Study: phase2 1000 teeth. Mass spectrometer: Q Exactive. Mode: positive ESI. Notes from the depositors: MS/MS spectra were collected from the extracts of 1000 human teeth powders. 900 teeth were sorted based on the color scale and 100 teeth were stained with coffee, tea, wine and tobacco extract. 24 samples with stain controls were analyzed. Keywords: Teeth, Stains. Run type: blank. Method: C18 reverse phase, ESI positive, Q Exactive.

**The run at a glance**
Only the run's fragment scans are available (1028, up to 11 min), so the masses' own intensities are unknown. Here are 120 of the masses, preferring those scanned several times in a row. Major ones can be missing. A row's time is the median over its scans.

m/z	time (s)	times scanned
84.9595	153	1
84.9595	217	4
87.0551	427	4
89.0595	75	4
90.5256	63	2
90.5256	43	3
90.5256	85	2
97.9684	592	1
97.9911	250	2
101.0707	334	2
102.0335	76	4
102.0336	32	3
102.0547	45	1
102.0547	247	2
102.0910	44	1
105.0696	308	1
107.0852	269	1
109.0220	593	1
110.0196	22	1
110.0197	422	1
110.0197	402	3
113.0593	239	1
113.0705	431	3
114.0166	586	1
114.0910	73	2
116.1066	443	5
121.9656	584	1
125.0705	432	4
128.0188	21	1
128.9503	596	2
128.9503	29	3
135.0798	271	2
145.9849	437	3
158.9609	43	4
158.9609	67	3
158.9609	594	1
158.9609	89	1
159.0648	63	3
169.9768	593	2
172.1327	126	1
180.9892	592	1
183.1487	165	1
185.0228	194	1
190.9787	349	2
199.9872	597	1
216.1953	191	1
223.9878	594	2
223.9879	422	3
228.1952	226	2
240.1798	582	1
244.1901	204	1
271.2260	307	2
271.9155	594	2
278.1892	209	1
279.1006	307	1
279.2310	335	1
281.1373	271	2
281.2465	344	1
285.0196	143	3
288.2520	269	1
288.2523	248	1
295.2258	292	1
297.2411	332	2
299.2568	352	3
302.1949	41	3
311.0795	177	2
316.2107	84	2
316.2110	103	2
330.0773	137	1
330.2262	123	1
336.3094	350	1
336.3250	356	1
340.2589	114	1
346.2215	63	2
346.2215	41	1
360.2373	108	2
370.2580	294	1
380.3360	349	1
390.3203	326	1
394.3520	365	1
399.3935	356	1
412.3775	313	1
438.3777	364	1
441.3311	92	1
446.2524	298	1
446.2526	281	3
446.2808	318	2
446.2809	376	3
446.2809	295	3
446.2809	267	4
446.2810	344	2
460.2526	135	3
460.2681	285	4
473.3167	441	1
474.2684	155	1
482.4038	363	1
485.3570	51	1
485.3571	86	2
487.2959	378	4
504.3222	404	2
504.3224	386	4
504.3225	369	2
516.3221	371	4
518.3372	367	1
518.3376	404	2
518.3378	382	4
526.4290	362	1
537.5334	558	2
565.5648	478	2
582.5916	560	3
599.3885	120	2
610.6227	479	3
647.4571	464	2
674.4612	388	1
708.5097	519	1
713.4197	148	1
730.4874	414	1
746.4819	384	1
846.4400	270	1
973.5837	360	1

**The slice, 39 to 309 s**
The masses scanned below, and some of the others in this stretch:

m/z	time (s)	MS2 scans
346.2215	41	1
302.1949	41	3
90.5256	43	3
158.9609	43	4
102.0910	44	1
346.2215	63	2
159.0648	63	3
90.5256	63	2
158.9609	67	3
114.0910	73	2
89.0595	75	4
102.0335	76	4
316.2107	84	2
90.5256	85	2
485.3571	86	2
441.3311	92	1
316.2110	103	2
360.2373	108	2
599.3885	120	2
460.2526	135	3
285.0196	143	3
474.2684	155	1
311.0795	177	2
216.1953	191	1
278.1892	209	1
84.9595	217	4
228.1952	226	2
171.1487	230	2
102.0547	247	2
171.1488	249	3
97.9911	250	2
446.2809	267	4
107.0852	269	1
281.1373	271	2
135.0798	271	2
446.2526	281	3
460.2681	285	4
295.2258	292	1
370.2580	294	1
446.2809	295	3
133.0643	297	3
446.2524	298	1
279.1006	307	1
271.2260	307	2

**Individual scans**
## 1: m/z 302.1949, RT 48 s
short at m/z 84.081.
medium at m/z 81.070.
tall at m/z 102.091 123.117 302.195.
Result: The ion is C15H28NO5+.
Peak formulas, by exact mass: 81.070 = C6H9+ | 84.081 = C5H10N+ | 102.091 = C5H12NO+ | 123.117 = C9H15+ (C6H13NO5 lost) | 302.195 = precursor

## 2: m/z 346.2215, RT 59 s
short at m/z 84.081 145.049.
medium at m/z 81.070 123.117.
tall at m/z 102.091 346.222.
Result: The ion is C17H32NO6+.
Peak formulas, by exact mass: 81.070 = C6H9+ | 84.081 = C5H10N+ | 102.091 = C5H12NO+ | 123.117 = C9H15+ | 145.049 = C6H9O4+ | 346.222 = precursor

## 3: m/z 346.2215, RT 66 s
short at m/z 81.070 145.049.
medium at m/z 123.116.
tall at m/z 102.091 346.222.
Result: The ion is C17H32NO6+.
Peak formulas, by exact mass: 81.070 = C6H9+ | 102.091 = C5H12NO+ | 123.116 = C9H15+ | 145.049 = C6H9O4+ | 346.222 = precursor

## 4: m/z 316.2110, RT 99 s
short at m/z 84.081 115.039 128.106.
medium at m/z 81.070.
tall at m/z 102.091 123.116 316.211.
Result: Ion C16H30NO5+, likely [M+H]+ of C16H29NO5; structure open. Likely class: Fatty Acyls.
Peak formulas, by exact mass: 81.070 = C6H9+ | 84.081 = C5H10N+ | 102.091 = C5H12NO+ | 115.039 = C5H7O3+ | 123.116 = C9H15+ (C7H15NO5 lost) | 128.106 = C7H14NO+ (C9H16O4 lost) | 316.211 = precursor
Chance of each structure for C16H29NO5 [M+H]+: COC(=O)CCC(=O)OCCN1C(C)(C)CC(O)CC1(C)C, p=11% | CC1(C)CC(OC(=O)CCCC(=O)O)CC(C)(C)N1CCO (in silico), p=3% | COC(=O)CCC(=O)OC1CC(C)(C)N(CCO)C(C)(C)C1 (in silico), p=3% | none of these, p=83%

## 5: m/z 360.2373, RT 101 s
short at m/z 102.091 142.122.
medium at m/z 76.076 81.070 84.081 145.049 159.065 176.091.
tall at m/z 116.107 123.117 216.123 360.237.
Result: Ion C18H34NO6+, likely [M+H]+ of C18H33NO6; structure open.
Peak formulas, by exact mass: 76.076 = C3H10NO+ | 81.070 = C6H9+ | 84.081 = C5H10N+ | 102.091 = C5H12NO+ | 116.107 = C6H14NO+ | 123.117 = C9H15+ | 142.122 = C8H16NO+ | 145.049 = C6H9O4+ | 159.065 = C7H11O4+ | 176.091 = C7H14NO4+ (C11H20O2 lost) | 216.123 = C10H18NO4+ (C8H16O2 lost) | 360.237 = precursor

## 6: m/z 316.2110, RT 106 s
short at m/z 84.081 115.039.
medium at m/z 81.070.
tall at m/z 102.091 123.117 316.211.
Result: Ion C16H30NO5+, likely [M+H]+ of C16H29NO5; structure open. Likely class: Fatty Acyls.
Peak formulas, by exact mass: 81.070 = C6H9+ | 84.081 = C5H10N+ | 102.091 = C5H12NO+ | 115.039 = C5H7O3+ | 123.117 = C9H15+ (C7H15NO5 lost) | 316.211 = precursor
Chance of each structure for C16H29NO5 [M+H]+: COC(=O)CCC(=O)OCCN1C(C)(C)CC(O)CC1(C)C, p=11% | CC1(C)CC(OC(=O)CCCC(=O)O)CC(C)(C)N1CCO (in silico), p=3% | COC(=O)CCC(=O)OC1CC(C)(C)N(CCO)C(C)(C)C1 (in silico), p=3% | none of these, p=83%

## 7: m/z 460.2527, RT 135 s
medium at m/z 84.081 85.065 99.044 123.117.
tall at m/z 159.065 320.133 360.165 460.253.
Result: Ion formula probably C22H38NO9+.
Peak formulas, by exact mass: 84.081 = C5H10N+ | 85.065 = C5H9O+ | 99.044 = C5H7O2+ | 123.117 = C9H15+ | 159.065 = C7H11O4+ | 320.133 = C13H22NO8+ (C9H16O lost) | 360.165 = C16H26NO8+ (C6H12O lost) | 460.253 = precursor

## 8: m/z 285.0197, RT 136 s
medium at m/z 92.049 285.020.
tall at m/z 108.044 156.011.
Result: [M+H]+ of Sulfachloropyridazine (C10H9ClN4O2S); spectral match. c1cc(N)ccc1S(=O)(=O)Nc1ccc(Cl)nn1 No standard was run, so an isomer is possible.
Peak formulas, by exact mass: 92.049 = C6H6N+ from *c1ccc(N)cc1 | 108.044 = C6H6NO+ (C4H4ClN3OS lost) | 156.011 = C6H6NO2S+ from *S(=O)(=O)c1ccc(N)cc1 | 285.020 = precursor

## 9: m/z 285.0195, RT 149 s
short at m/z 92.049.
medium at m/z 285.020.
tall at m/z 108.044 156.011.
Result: [M+H]+, C10H9ClN4O2S, N(c1ccc(Cl)nn1)S(=O)(=O)c1ccc(N)cc1, Sulfachloropyridazine [level 2] Regioisomers cannot be ruled out by MS2.
Peak formulas, by exact mass: 92.049 = C6H6N+ from *c1ccc(N)cc1 | 108.044 = C6H6NO+ (C4H4ClN3OS lost) | 156.011 = C6H6NO2S+ from *S(=O)(=O)c1ccc(N)cc1 | 285.020 = precursor

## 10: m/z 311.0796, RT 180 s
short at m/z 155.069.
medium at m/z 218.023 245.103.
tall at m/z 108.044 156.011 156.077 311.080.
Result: Neutral formula C12H14N4O4S ([M+H]+); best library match Sulfadimethoxine, SMILES COc1cc(NS(=O)(=O)c2ccc(N)cc2)nc(OC)n1.
Peak formulas, by exact mass: 108.044 = C6H6NO+ | 156.011 = C6H6NO2S+ from *S(=O)(=O)c1ccc(N)cc1 | 156.077 = C6H10N3O2+ from *Nc1cc(OC)nc(OC)n1 | 218.023 = C6H8N3O4S+ from *S(=O)(=O)Nc1cc(OC)nc(OC)n1 | 245.103 = C12H13N4O2+ (H2O2S lost) | 311.080 = precursor

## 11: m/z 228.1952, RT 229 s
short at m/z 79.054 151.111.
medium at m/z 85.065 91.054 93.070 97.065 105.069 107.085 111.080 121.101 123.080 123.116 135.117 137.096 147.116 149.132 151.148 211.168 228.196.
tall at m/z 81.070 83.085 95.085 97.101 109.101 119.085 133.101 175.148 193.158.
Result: The ion is C13H26NO2+.
Peak formulas, by exact mass: 79.054 = C6H7+ | 81.070 = C6H9+ (C7H17NO2 lost) | 83.085 = C6H11+ (C7H15NO2 lost) | 85.065 = C5H9O+ (C8H17NO lost) | 91.054 = C7H7+ | 93.070 = C7H9+ | 95.085 = C7H11+ (C6H15NO2 lost) | 97.065 = C6H9O+ (C7H17NO lost) | 97.101 = C7H13+ (C6H13NO2 lost) | 105.069 = C8H9+ | 107.085 = C8H11+ | 109.101 = C8H13+ (C5H13NO2 lost) | 111.080 = C7H11O+ (C6H15NO lost) | 119.085 = C9H11+ | 121.101 = C9H13+ | 123.080 = C8H11O+ | 123.116 = C9H15+ (C4H11NO2 lost) | 133.101 = C10H13+ | 135.117 = C10H15+ | 147.116 = C11H15+ | 149.132 = C11H17+ | 151.111 = C10H15O+ | 151.148 = C11H19+ (C2H7NO2 lost) | 175.148 = C13H19+ (2 H2O + NH3 lost) | 193.158 = C13H21O+ (H2O + NH3 lost) | 211.168 = C13H23O2+ (NH3 lost) | 228.196 = precursor

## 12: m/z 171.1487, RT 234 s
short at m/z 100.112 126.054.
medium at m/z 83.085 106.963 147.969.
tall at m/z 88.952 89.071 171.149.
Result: Ion C9H19N2O+, likely [M+H]+ of C9H18N2O; structure open.
Peak formulas, by exact mass: 83.085 = C6H11+ (C3H8N2O lost) | 89.071 = C3H9N2O+ (C6H10 lost) | 100.112 = C6H14N+ (C3H5NO lost) | 171.149 = precursor
Chance of each structure for C9H18N2O [M+H]+: 2-amino-N-cyclohexylpropanamide, CC(N)C(=O)NC1CCCCC1, p=14% | 1-Cyclohexyl-3-ethylurea, CCNC(=O)NC1CCCCC1, p=6% | none of these, p=80%

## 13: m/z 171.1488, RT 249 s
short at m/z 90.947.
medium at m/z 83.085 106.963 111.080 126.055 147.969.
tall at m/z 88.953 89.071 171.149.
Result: Ion C9H19N2O+, likely [M+H]+ of C9H18N2O; structure open.
Peak formulas, by exact mass: 83.085 = C6H11+ (C3H8N2O lost) | 89.071 = C3H9N2O+ (C6H10 lost) | 111.080 = C7H11O+ (C2H8N2 lost) | 171.149 = precursor
Chance of each structure for C9H18N2O [M+H]+: 2-amino-N-cyclohexylpropanamide, CC(N)C(=O)NC1CCCCC1, p=14% | 1-Cyclohexyl-3-ethylurea, CCNC(=O)NC1CCCCC1, p=6% | none of these, p=80%

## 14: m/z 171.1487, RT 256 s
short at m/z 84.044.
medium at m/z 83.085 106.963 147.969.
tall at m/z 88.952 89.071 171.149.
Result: Ion C9H19N2O+, likely [M+H]+ of C9H18N2O; structure open.
Peak formulas, by exact mass: 83.085 = C6H11+ (C3H8N2O lost) | 84.044 = C4H6NO+ (C5H13N lost) | 89.071 = C3H9N2O+ (C6H10 lost) | 171.149 = precursor
Chance of each structure for C9H18N2O [M+H]+: 2-amino-N-cyclohexylpropanamide, CC(N)C(=O)NC1CCCCC1, p=14% | 1-Cyclohexyl-3-ethylurea, CCNC(=O)NC1CCCCC1, p=6% | none of these, p=80%

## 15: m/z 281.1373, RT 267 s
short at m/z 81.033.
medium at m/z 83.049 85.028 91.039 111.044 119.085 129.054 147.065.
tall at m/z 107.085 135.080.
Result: The ion is C15H21O5+.
Peak formulas, by exact mass: 81.033 = C5H5O+ | 83.049 = C5H7O+ (C10H14O4 lost) | 85.028 = C4H5O2+ (C11H16O3 lost) | 91.039 = C3H7O3+ (C12H14O2 lost) | 107.085 = C8H11+ (C7H10O5 lost) | 111.044 = C6H7O2+ (C9H14O3 lost) | 119.085 = C9H11+ (C6H10O5 lost) | 129.054 = C6H9O3+ (C9H12O2 lost) | 135.080 = C9H11O+ (C6H10O4 lost) | 147.065 = C6H11O4+ (C9H10O lost)
Chance of each structure for C15H22O6 [M+H-H2O]+: Cc1ccc(C2OC(CO)C(O)C(C(O)CO)O2)cc1C, p=9% | Cc1ccc(C2OCC(O)C(C(O)C(O)CO)O2)c(C)c1, p=5% | none of these, p=86%

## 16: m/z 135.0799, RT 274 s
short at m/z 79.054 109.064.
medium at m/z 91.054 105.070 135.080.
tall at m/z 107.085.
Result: The ion is C9H11O+. Likely class: Benzene and substituted derivatives. Possibly formed in the source.
Peak formulas, by exact mass: 79.054 = C6H7+ (C3H4O lost) | 91.054 = C7H7+ (C2H4O lost) | 105.070 = C8H9+ (CH2O lost) | 107.085 = C8H11+ (CO lost) | 109.064 = C7H9O+ (C2H2 lost) | 135.080 = precursor

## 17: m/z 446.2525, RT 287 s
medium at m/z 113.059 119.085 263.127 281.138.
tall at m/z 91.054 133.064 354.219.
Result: The ion is C25H36NO6+.
Peak formulas, by exact mass: 91.054 = C7H7+ | 113.059 = C6H9O2+ | 119.085 = C9H11+ | 133.064 = C9H9O+ | 263.127 = C15H19O4+ (C10H17NO2 lost) | 281.138 = C15H21O5+ (C10H15NO lost) | 354.219 = C23H30O3+•

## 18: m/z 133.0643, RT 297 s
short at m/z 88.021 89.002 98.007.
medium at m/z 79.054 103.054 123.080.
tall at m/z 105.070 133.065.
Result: The ion is C9H9O+.
Peak formulas, by exact mass: 79.054 = C6H7+ (C3H2O lost) | 103.054 = C8H7+ (CH2O lost) | 105.070 = C8H9+ (CO lost) | 133.065 = precursor

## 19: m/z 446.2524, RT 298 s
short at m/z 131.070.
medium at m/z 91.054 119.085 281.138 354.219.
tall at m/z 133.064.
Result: The ion is C25H36NO6+.
Peak formulas, by exact mass: 91.054 = C7H7+ | 119.085 = C9H11+ | 131.070 = C6H11O3+ | 133.064 = C9H9O+ | 281.138 = C15H21O5+ (C10H15NO lost) | 354.219 = C23H30O3+•

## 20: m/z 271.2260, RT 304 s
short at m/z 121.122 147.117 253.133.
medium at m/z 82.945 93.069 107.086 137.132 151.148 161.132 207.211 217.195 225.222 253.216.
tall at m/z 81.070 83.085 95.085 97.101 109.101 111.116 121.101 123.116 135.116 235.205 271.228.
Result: Ion C16H31O3+, likely [M+H]+ of C16H30O3; structure open.
Peak formulas, by exact mass: 81.070 = C6H9+ (C10H22O3 lost) | 83.085 = C6H11+ (C10H20O3 lost) | 93.069 = C7H9+ | 95.085 = C7H11+ (C9H20O3 lost) | 97.101 = C7H13+ (C9H18O3 lost) | 107.086 = C8H11+ | 109.101 = C8H13+ (C8H18O3 lost) | 111.116 = C8H15+ (C8H16O3 lost) | 121.101 = C9H13+ | 123.116 = C9H15+ (C7H16O3 lost) | 135.116 = C10H15+ | 137.132 = C10H17+ (C6H14O3 lost) | 147.117 = C11H15+ | 151.148 = C11H19+ (C5H12O3 lost) | 207.211 = C15H27+ (CH2O2 + H2O lost) | 217.195 = C16H25+ (3 H2O lost) | 235.205 = C16H27O+ (2 H2O lost) | 253.216 = C16H29O2+ (H2O lost) | 271.228 = precursor

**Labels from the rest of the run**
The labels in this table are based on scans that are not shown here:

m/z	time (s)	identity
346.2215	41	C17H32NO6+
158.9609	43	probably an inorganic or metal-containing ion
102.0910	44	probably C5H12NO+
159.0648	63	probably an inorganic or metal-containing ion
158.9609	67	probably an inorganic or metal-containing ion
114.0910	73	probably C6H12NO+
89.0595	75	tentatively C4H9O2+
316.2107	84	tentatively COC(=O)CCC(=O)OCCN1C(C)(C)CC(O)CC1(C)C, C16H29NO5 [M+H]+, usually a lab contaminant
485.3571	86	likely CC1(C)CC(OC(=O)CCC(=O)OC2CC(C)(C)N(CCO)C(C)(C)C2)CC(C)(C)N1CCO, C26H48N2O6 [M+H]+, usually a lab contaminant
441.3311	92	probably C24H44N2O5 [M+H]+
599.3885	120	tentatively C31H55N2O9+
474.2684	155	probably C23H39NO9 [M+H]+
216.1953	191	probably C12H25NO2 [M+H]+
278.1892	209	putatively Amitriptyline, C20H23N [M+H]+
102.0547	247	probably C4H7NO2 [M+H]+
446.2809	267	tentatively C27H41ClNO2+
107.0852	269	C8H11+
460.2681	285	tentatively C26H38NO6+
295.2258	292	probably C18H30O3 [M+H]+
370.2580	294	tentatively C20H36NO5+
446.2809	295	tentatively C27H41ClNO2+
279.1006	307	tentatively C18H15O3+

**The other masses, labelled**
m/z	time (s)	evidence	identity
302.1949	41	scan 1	C15H28NO5+
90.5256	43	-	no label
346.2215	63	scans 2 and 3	C17H32NO6+
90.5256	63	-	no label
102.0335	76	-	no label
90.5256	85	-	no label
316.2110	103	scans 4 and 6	probably C16H29NO5 [M+H]+
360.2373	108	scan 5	probably C18H33NO6 [M+H]+
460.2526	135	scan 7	tentatively C22H38NO9+
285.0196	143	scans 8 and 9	putatively Sulfachloropyridazine, C10H9ClN4O2S [M+H]+, often an added standard
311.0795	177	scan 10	putatively Sulfadimethoxine, C12H14N4O4S [M+H]+, often an added standard
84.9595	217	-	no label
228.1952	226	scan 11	C13H26NO2+
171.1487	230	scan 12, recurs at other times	probably C9H18N2O [M+H]+ (perhaps background, or a peak's tail)
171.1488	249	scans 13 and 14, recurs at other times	probably C9H18N2O [M+H]+ (perhaps background, or a peak's tail)
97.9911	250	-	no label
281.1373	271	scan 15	C15H21O5+
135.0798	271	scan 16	C9H11O+
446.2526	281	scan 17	C25H36NO6+
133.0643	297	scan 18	C9H9O+
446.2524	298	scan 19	C25H36NO6+
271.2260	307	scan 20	probably C16H30O3 [M+H]+